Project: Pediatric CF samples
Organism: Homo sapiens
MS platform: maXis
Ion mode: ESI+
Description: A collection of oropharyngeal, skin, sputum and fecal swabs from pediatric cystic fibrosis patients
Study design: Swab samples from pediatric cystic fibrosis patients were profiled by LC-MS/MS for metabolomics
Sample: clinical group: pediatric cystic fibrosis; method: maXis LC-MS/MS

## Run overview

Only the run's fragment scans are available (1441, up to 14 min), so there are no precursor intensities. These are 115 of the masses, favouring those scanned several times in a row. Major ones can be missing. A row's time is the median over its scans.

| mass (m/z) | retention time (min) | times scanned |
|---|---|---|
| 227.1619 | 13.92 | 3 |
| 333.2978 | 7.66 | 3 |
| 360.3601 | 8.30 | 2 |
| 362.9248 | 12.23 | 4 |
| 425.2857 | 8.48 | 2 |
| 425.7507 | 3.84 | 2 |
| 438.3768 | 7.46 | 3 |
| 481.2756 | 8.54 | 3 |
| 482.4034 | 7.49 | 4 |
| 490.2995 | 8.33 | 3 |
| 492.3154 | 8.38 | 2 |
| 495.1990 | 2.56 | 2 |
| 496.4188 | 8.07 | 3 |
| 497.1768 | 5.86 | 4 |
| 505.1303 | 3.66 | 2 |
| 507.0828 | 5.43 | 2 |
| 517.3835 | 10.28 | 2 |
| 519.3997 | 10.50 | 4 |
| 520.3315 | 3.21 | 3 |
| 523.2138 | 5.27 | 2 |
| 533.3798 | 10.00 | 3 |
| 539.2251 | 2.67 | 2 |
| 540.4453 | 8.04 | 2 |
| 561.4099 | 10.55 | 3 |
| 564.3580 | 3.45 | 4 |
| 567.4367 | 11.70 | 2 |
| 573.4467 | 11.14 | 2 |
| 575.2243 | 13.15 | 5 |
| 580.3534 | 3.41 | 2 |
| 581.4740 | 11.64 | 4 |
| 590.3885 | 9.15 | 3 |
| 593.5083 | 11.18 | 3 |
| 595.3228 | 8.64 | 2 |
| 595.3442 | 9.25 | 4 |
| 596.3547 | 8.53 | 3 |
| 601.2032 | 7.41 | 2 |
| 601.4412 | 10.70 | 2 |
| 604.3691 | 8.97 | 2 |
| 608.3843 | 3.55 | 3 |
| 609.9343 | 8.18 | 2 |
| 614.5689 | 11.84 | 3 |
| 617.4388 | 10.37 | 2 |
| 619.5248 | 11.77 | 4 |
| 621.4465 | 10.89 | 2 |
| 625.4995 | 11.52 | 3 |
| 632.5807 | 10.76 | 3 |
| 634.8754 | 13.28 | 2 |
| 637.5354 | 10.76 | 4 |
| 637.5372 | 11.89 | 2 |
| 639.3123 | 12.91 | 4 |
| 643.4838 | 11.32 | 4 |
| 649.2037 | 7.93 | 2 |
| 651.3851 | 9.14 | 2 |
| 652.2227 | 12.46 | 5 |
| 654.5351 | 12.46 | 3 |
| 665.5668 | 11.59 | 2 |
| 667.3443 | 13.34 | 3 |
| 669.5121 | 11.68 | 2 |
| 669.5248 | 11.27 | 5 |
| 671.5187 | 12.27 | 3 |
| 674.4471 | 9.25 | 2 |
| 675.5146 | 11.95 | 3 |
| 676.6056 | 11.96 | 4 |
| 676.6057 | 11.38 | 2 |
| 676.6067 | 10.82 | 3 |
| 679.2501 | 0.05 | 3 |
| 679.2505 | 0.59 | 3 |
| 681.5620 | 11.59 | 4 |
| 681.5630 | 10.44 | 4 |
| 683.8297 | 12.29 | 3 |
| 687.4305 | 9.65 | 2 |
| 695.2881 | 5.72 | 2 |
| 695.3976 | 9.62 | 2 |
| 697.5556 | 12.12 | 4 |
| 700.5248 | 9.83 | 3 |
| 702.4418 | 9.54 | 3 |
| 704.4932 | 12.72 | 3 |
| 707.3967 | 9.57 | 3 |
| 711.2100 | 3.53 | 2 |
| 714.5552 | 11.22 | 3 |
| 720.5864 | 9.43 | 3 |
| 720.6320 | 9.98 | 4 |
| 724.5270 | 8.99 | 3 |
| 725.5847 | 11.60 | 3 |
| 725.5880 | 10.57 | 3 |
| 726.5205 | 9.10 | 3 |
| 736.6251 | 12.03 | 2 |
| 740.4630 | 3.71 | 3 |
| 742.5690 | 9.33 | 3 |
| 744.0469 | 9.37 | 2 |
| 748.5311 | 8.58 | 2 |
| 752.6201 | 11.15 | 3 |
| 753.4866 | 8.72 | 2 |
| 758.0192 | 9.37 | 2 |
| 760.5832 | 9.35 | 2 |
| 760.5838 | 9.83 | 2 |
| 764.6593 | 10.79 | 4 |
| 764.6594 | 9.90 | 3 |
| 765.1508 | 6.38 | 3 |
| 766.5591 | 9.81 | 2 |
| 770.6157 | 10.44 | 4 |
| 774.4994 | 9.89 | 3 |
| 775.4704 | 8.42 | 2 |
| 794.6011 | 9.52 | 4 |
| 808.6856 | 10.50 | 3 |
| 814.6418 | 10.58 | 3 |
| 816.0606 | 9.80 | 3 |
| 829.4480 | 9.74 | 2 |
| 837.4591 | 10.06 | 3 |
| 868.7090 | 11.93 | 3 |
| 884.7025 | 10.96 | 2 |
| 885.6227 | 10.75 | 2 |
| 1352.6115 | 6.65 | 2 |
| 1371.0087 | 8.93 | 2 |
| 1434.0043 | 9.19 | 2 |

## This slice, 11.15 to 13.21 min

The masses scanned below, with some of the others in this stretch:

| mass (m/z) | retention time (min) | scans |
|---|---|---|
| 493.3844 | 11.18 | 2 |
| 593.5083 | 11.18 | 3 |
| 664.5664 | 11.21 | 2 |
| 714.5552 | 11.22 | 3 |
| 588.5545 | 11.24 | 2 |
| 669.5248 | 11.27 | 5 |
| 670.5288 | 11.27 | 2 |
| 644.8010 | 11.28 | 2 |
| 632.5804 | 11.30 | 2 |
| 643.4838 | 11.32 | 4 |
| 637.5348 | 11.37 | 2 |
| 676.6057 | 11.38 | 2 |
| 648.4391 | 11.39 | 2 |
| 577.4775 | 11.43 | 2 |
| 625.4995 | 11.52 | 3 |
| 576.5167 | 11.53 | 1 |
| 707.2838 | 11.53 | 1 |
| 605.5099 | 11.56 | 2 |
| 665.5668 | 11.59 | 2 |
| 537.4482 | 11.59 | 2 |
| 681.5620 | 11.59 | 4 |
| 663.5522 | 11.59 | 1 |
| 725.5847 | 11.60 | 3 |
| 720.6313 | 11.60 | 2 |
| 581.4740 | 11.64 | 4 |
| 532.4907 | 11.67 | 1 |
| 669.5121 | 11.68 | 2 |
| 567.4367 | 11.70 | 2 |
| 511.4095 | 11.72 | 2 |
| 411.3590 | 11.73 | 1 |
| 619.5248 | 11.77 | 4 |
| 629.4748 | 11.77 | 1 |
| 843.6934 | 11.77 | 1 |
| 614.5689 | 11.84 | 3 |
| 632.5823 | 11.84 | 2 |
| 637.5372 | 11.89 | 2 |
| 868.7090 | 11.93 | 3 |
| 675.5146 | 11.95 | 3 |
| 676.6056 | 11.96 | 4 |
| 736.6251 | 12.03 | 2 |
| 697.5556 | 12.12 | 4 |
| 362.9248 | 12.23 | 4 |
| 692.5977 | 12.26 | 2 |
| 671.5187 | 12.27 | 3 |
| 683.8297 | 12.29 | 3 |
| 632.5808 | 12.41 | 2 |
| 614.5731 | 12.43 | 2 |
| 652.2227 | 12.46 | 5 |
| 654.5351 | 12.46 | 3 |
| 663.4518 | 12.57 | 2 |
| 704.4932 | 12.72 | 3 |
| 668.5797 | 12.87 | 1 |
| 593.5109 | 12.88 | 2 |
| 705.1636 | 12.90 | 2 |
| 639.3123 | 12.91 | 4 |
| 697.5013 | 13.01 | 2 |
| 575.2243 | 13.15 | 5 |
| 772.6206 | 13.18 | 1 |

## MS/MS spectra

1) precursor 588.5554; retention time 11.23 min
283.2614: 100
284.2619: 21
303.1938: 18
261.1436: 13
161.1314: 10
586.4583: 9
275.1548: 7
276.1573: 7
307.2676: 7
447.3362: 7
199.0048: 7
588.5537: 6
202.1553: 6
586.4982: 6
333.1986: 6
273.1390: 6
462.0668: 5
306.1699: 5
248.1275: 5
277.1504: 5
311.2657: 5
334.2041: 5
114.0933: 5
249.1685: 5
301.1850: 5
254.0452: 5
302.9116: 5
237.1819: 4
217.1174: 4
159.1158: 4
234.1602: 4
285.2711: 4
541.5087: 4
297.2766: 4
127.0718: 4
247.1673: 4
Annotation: Likely formula C35H70O5 ([M+NH4]+, ion C35H74NO5+). A better scan would help confirm this.
Structure candidates for C35H70O5 [M+NH4]+, most likely first:
  42% 2-[2-(2-tridecoxyethoxy)ethoxy]ethyl hexadecanoate, CCCCCCCCCCCCCCCC(=O)OCCOCCOCCOCCCCCCCCCCCCC
  58% none of these
Fragment ions:
  159.1158 C12H15+
  161.1314 C12H17+
  249.1685 C12H25O5+
  283.2614 C18H35O2+
  588.5537 C35H74NO5+ precursor

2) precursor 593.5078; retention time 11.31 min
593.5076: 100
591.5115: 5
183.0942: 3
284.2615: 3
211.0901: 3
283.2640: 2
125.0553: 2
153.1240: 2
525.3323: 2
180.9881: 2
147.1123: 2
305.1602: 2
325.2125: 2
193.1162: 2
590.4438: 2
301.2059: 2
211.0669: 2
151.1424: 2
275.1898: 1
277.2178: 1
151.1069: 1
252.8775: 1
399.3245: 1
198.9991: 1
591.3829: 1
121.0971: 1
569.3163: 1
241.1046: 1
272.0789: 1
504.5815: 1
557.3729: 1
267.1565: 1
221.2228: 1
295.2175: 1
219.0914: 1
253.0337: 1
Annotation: Comes out with scan 1, and together they fit one molecule, C35H70O5, as [M+NH4]+ there and [M+Na]+ here. From this scan alone: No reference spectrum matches. No confident formula. Low-mass fragments fit 151.1069 C5H15N2O3+, 147.1123 C6H15N2O2+, 121.0971 C4H13N2O2+.

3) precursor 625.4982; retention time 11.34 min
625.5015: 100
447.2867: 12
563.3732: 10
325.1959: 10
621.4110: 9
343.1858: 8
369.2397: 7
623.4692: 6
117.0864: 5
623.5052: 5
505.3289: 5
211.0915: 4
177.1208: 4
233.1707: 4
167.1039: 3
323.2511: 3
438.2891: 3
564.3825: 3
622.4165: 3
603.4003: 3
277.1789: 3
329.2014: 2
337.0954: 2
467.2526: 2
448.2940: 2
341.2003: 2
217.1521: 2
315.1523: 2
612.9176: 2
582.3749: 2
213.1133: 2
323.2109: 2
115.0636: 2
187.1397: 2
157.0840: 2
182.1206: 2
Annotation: Tentative composition C35H70NaO7+. Another ion of the same compound would help confirm this.

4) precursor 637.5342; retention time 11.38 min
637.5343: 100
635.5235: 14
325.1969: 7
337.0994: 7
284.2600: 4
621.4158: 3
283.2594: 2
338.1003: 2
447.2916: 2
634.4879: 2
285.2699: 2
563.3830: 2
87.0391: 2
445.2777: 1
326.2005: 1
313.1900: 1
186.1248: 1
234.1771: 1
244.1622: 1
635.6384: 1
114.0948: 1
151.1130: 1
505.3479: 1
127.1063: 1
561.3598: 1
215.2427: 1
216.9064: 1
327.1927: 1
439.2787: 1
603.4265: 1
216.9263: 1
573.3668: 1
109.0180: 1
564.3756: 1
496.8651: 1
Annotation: Tentative composition C39H73O6+. A better scan would help confirm this.

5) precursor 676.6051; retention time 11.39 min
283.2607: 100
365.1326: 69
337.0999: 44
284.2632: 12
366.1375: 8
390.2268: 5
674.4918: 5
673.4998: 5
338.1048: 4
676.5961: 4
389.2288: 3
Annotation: Tentative composition C39H82NO7+.

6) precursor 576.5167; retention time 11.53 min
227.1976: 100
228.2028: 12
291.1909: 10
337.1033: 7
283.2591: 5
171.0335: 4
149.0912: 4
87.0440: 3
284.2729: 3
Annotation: Ion formula C33H70NO6+; adduct and structure open. A better scan would help confirm this. Some main peaks are unassigned, so the spectrum may be mixed.

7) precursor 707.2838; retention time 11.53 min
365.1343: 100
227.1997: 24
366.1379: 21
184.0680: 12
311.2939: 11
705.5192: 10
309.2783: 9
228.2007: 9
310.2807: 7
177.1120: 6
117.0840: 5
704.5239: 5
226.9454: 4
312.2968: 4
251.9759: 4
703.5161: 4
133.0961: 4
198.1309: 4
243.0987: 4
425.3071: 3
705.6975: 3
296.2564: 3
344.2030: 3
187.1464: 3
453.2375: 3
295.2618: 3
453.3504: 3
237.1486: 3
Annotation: Tentative composition C40H44NaO10+. A better scan would help confirm this.
Fragment ions:
  227.1997 C14H27O2+
  365.1343 C20H22NaO5+

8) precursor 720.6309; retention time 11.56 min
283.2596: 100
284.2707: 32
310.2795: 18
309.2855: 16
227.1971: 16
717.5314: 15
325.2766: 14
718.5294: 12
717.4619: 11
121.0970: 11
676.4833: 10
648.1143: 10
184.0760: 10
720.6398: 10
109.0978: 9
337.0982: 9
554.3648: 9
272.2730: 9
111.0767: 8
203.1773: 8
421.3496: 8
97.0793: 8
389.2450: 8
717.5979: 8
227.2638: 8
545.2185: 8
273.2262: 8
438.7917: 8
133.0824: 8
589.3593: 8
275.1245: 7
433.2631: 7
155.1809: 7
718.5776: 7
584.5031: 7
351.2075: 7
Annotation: Tentative composition C41H86NO8+. A better scan would help confirm this. Some main peaks are unassigned, so the spectrum may be mixed.

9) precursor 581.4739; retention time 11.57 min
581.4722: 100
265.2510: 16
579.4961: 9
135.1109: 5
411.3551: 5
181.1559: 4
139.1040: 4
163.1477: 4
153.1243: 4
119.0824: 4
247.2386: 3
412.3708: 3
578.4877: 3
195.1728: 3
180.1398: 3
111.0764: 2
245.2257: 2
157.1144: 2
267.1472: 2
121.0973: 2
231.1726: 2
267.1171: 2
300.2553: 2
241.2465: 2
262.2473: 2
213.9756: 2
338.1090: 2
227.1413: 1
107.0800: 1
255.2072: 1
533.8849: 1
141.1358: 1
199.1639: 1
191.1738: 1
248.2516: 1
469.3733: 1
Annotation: Tentative composition C33H66NaO6+. Another ion of the same compound would help confirm this.

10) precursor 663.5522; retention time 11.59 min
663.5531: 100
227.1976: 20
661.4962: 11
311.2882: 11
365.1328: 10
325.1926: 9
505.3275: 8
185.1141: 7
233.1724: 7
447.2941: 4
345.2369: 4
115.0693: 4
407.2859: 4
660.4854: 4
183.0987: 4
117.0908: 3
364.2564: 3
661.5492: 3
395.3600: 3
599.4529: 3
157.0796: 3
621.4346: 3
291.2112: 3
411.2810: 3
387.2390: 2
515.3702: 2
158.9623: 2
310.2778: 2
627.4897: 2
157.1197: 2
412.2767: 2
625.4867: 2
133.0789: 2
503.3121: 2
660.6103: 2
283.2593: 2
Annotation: Tentative composition C41H75O6+. A better scan would help confirm this.

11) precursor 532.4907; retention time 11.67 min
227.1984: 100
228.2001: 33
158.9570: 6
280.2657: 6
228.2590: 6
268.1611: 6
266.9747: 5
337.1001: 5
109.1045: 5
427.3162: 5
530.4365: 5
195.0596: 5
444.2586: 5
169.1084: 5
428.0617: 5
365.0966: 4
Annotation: Ion formula C31H66NO5+; adduct and structure open. A better scan would help confirm this.

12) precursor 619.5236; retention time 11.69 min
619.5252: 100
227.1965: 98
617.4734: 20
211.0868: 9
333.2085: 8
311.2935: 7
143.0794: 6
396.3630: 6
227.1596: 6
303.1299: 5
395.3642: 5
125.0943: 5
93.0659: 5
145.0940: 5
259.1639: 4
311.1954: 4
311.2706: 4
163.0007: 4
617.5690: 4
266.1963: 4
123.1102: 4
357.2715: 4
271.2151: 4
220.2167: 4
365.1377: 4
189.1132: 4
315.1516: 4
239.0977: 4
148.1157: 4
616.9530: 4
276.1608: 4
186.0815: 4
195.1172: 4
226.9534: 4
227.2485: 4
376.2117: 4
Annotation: Tentative composition C37H72NaO5+. Another ion of the same compound would help confirm this. Some main peaks are unassigned, so the spectrum may be mixed.

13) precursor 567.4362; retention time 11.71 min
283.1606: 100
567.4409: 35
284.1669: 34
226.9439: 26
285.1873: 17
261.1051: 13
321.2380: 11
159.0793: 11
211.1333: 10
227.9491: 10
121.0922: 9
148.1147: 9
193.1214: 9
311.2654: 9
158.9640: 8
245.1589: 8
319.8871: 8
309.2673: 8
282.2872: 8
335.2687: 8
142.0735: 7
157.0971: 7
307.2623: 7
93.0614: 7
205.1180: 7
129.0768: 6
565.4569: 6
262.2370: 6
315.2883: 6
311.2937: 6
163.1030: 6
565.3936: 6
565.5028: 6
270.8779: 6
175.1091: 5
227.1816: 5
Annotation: Tentative composition C37H59O4+. A better scan would help confirm this. Some main peaks are unassigned, so the spectrum may be mixed.

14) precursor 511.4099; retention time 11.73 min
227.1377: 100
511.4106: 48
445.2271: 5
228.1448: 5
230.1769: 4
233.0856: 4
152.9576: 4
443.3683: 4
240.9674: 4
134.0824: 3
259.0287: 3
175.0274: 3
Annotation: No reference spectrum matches. Candidate ion formulas, none certain: C29H55N2O5+, score 0.09.

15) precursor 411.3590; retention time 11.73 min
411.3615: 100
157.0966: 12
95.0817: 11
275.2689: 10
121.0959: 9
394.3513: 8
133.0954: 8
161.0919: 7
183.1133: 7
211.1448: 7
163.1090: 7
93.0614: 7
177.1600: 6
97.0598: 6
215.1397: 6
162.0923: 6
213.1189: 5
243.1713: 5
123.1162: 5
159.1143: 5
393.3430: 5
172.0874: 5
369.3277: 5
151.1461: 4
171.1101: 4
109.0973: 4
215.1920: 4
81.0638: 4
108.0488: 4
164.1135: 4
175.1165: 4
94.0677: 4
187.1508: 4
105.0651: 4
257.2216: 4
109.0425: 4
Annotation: Ion formula C29H47O+; adduct and structure open. A better scan would help confirm this.

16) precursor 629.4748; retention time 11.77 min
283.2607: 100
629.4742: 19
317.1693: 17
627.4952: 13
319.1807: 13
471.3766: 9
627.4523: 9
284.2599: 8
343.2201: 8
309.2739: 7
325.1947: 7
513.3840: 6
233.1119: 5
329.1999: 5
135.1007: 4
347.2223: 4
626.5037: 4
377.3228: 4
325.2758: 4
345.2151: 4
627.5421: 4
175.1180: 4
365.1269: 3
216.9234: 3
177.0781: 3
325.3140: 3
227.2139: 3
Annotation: Tentative composition C39H65O6+. A better scan would help confirm this.

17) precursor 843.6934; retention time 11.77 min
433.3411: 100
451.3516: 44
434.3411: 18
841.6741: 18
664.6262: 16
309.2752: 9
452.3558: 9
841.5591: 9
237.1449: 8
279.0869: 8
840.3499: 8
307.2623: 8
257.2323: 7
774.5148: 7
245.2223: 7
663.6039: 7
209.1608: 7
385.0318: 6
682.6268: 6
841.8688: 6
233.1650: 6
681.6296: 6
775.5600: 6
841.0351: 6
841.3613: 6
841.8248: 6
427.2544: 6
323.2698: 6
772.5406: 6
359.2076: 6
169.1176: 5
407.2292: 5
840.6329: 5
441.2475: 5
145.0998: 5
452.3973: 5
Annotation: Tentative composition C58H92NaO2+. A better scan would help confirm this.
Fragment ions:
  145.0998 C11H13+
  307.2623 C20H35O2+
  309.2752 C18H38NaO2+
  433.3411 C29H46NaO+
  451.3516 C29H48NaO2+

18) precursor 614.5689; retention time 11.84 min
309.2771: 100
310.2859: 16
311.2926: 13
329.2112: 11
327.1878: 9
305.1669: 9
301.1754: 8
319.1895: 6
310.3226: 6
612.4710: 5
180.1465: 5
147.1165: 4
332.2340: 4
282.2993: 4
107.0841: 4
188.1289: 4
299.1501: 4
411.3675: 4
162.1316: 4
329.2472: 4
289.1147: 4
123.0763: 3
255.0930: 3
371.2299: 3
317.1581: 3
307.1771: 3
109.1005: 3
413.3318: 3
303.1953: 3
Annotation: Tentative composition C37H76NO5+.
Fragment ions:
  147.1165 C11H15+
  309.2771 C20H37O2+
  311.2926 C20H39O2+

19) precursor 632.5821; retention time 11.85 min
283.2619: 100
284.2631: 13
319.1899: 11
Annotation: Tentatively CCCCCCCCCCCCCCCC(=O)OCCOCCOCCOCCOCCCCCCCCCCCCC or a related isomer (C37H74O6, [M+NH4]+). Likely class: Fatty Acyls.
Structure candidates for C37H74O6 [M+NH4]+, most likely first:
  39% CCCCCCCCCCCCCCCC(=O)OCCOCCOCCOCCOCCCCCCCCCCCCC
  61% none of these
Fragment ions:
  283.2619 C18H35O2+

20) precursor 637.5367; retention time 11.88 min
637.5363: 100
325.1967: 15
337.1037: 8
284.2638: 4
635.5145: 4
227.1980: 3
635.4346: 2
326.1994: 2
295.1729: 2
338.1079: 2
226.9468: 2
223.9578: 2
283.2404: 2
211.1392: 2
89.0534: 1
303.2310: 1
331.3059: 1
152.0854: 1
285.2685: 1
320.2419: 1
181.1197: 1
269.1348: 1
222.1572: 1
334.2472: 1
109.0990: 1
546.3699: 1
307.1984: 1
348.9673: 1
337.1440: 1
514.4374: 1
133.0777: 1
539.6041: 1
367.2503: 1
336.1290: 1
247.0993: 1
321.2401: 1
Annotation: Appears at about the same time as scan 19, and the two masses fit one molecule, C37H74O6, as [M+NH4]+ there and [M+Na]+ here. From this scan alone: Tentative composition C39H73O6+. A better scan would help confirm this.

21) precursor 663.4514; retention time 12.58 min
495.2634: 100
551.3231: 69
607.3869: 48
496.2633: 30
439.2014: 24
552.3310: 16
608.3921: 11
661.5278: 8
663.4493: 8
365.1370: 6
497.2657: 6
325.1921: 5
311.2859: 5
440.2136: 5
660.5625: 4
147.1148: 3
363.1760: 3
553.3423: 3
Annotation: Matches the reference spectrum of Tris(2,4-di-tert-butylphenyl)phosphate. Formula C42H63O4P, ion [M+H]+, structure CC(C)(C)c1ccc(OP(=O)(Oc2ccc(C(C)(C)C)cc2C(C)(C)C)Oc2ccc(C(C)(C)C)cc2C(C)(C)C)c(C(C)(C)C)c1. (Organic phosphoric acids and derivatives).
Fragment ions:
  439.2014 C26H32O4P+
  495.2634 C30H40O4P+
  607.3869 C38H56O4P+ (loss of C4H8)
  663.4493 C42H64O4P+ precursor

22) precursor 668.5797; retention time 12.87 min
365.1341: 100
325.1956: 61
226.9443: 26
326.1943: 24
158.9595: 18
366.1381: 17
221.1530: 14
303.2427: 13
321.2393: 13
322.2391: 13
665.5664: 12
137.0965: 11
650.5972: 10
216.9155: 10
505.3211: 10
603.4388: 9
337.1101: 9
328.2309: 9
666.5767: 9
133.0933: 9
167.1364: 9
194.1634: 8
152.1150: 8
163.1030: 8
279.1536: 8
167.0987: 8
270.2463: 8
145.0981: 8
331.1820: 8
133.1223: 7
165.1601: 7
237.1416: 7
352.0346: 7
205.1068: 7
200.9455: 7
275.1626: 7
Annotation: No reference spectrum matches. No confident formula. Low-mass fragments fit 137.0965 C9H13O+, 133.1223 C7H17O2+.

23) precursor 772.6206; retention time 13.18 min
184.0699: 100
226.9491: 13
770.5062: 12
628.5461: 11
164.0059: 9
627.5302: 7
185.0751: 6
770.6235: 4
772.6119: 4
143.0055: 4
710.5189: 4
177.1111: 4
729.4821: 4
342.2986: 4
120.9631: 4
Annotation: Ion formula C44H87NO7P+; adduct and structure open.

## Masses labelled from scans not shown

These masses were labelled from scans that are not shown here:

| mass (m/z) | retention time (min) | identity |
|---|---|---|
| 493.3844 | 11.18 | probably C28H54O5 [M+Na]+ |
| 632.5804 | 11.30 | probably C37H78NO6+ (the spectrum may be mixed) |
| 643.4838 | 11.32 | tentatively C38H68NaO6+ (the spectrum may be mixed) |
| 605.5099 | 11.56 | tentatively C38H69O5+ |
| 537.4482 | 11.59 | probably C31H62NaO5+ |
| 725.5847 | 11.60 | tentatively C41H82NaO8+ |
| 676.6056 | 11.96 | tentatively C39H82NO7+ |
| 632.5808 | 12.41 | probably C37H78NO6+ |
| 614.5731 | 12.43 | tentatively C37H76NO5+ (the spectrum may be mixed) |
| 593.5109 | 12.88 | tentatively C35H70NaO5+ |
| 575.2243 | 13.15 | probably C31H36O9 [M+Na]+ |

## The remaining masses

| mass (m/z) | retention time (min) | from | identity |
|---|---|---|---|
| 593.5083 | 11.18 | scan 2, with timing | probably [M+Na]+ of the molecule that gives 588.5545 (C35H70O5) |
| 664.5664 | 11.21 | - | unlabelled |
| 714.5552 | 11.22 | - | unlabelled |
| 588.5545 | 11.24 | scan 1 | probably C35H70O5 [M+NH4]+ |
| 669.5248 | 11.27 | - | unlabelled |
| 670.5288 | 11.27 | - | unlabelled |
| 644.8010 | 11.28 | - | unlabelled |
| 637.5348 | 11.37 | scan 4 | tentatively C39H73O6+ |
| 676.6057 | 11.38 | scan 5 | tentatively C39H82NO7+ |
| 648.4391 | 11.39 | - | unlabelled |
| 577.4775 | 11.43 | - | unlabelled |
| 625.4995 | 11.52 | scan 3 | tentatively C35H70NaO7+ |
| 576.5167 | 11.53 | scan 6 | probably C33H70NO6+ (the spectrum may be mixed) |
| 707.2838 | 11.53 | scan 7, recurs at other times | tentatively C40H44NaO10+ (perhaps background, or a peak's tail) |
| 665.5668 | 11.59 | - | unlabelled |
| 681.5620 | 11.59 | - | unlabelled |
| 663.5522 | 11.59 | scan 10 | tentatively C41H75O6+ |
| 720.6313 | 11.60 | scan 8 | tentatively C41H86NO8+ (the spectrum may be mixed) |
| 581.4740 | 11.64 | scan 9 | tentatively C33H66NaO6+ |
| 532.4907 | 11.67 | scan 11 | probably C31H66NO5+ |
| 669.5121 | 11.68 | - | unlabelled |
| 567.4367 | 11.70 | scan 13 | tentatively C37H59O4+ (the spectrum may be mixed) |
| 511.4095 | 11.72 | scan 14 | unlabelled |
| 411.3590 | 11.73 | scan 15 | probably C29H47O+ |
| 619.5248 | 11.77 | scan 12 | tentatively C37H72NaO5+ (the spectrum may be mixed) |
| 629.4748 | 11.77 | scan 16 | tentatively C39H65O6+ |
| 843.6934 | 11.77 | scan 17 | tentatively C58H92NaO2+ |
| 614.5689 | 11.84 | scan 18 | tentatively C37H76NO5+ |
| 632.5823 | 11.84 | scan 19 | tentatively CCCCCCCCCCCCCCCC(=O)OCCOCCOCCOCCOCCCCCCCCCCCCC or an isomer, C37H74O6 [M+NH4]+, usually a lab contaminant |
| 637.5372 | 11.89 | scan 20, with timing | tentatively C39H73O6+, though it may just be [M+Na]+ of the molecule that gives 632.5823 (C37H74O6), usually a lab contaminant |
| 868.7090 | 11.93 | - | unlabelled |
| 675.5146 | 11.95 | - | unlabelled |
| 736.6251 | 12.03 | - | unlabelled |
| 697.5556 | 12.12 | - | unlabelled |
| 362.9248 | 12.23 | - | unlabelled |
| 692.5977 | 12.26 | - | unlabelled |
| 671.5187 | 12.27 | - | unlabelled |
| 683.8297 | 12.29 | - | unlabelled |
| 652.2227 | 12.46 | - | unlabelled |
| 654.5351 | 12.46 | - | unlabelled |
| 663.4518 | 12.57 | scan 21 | putatively Tris(2,4-di-tert-butylphenyl)phosphate, C42H63O4P [M+H]+, usually a lab contaminant |
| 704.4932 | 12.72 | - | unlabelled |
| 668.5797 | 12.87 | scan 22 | unlabelled |
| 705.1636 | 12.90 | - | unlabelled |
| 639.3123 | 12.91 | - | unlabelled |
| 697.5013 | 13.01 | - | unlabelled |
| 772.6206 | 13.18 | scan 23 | probably C44H87NO7P+ |

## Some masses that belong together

- At 11.24 min, 2 masses probably come from one molecule, C35H70O5: 588.5545 [M+NH4]+ and 593.5083 [M+Na]+.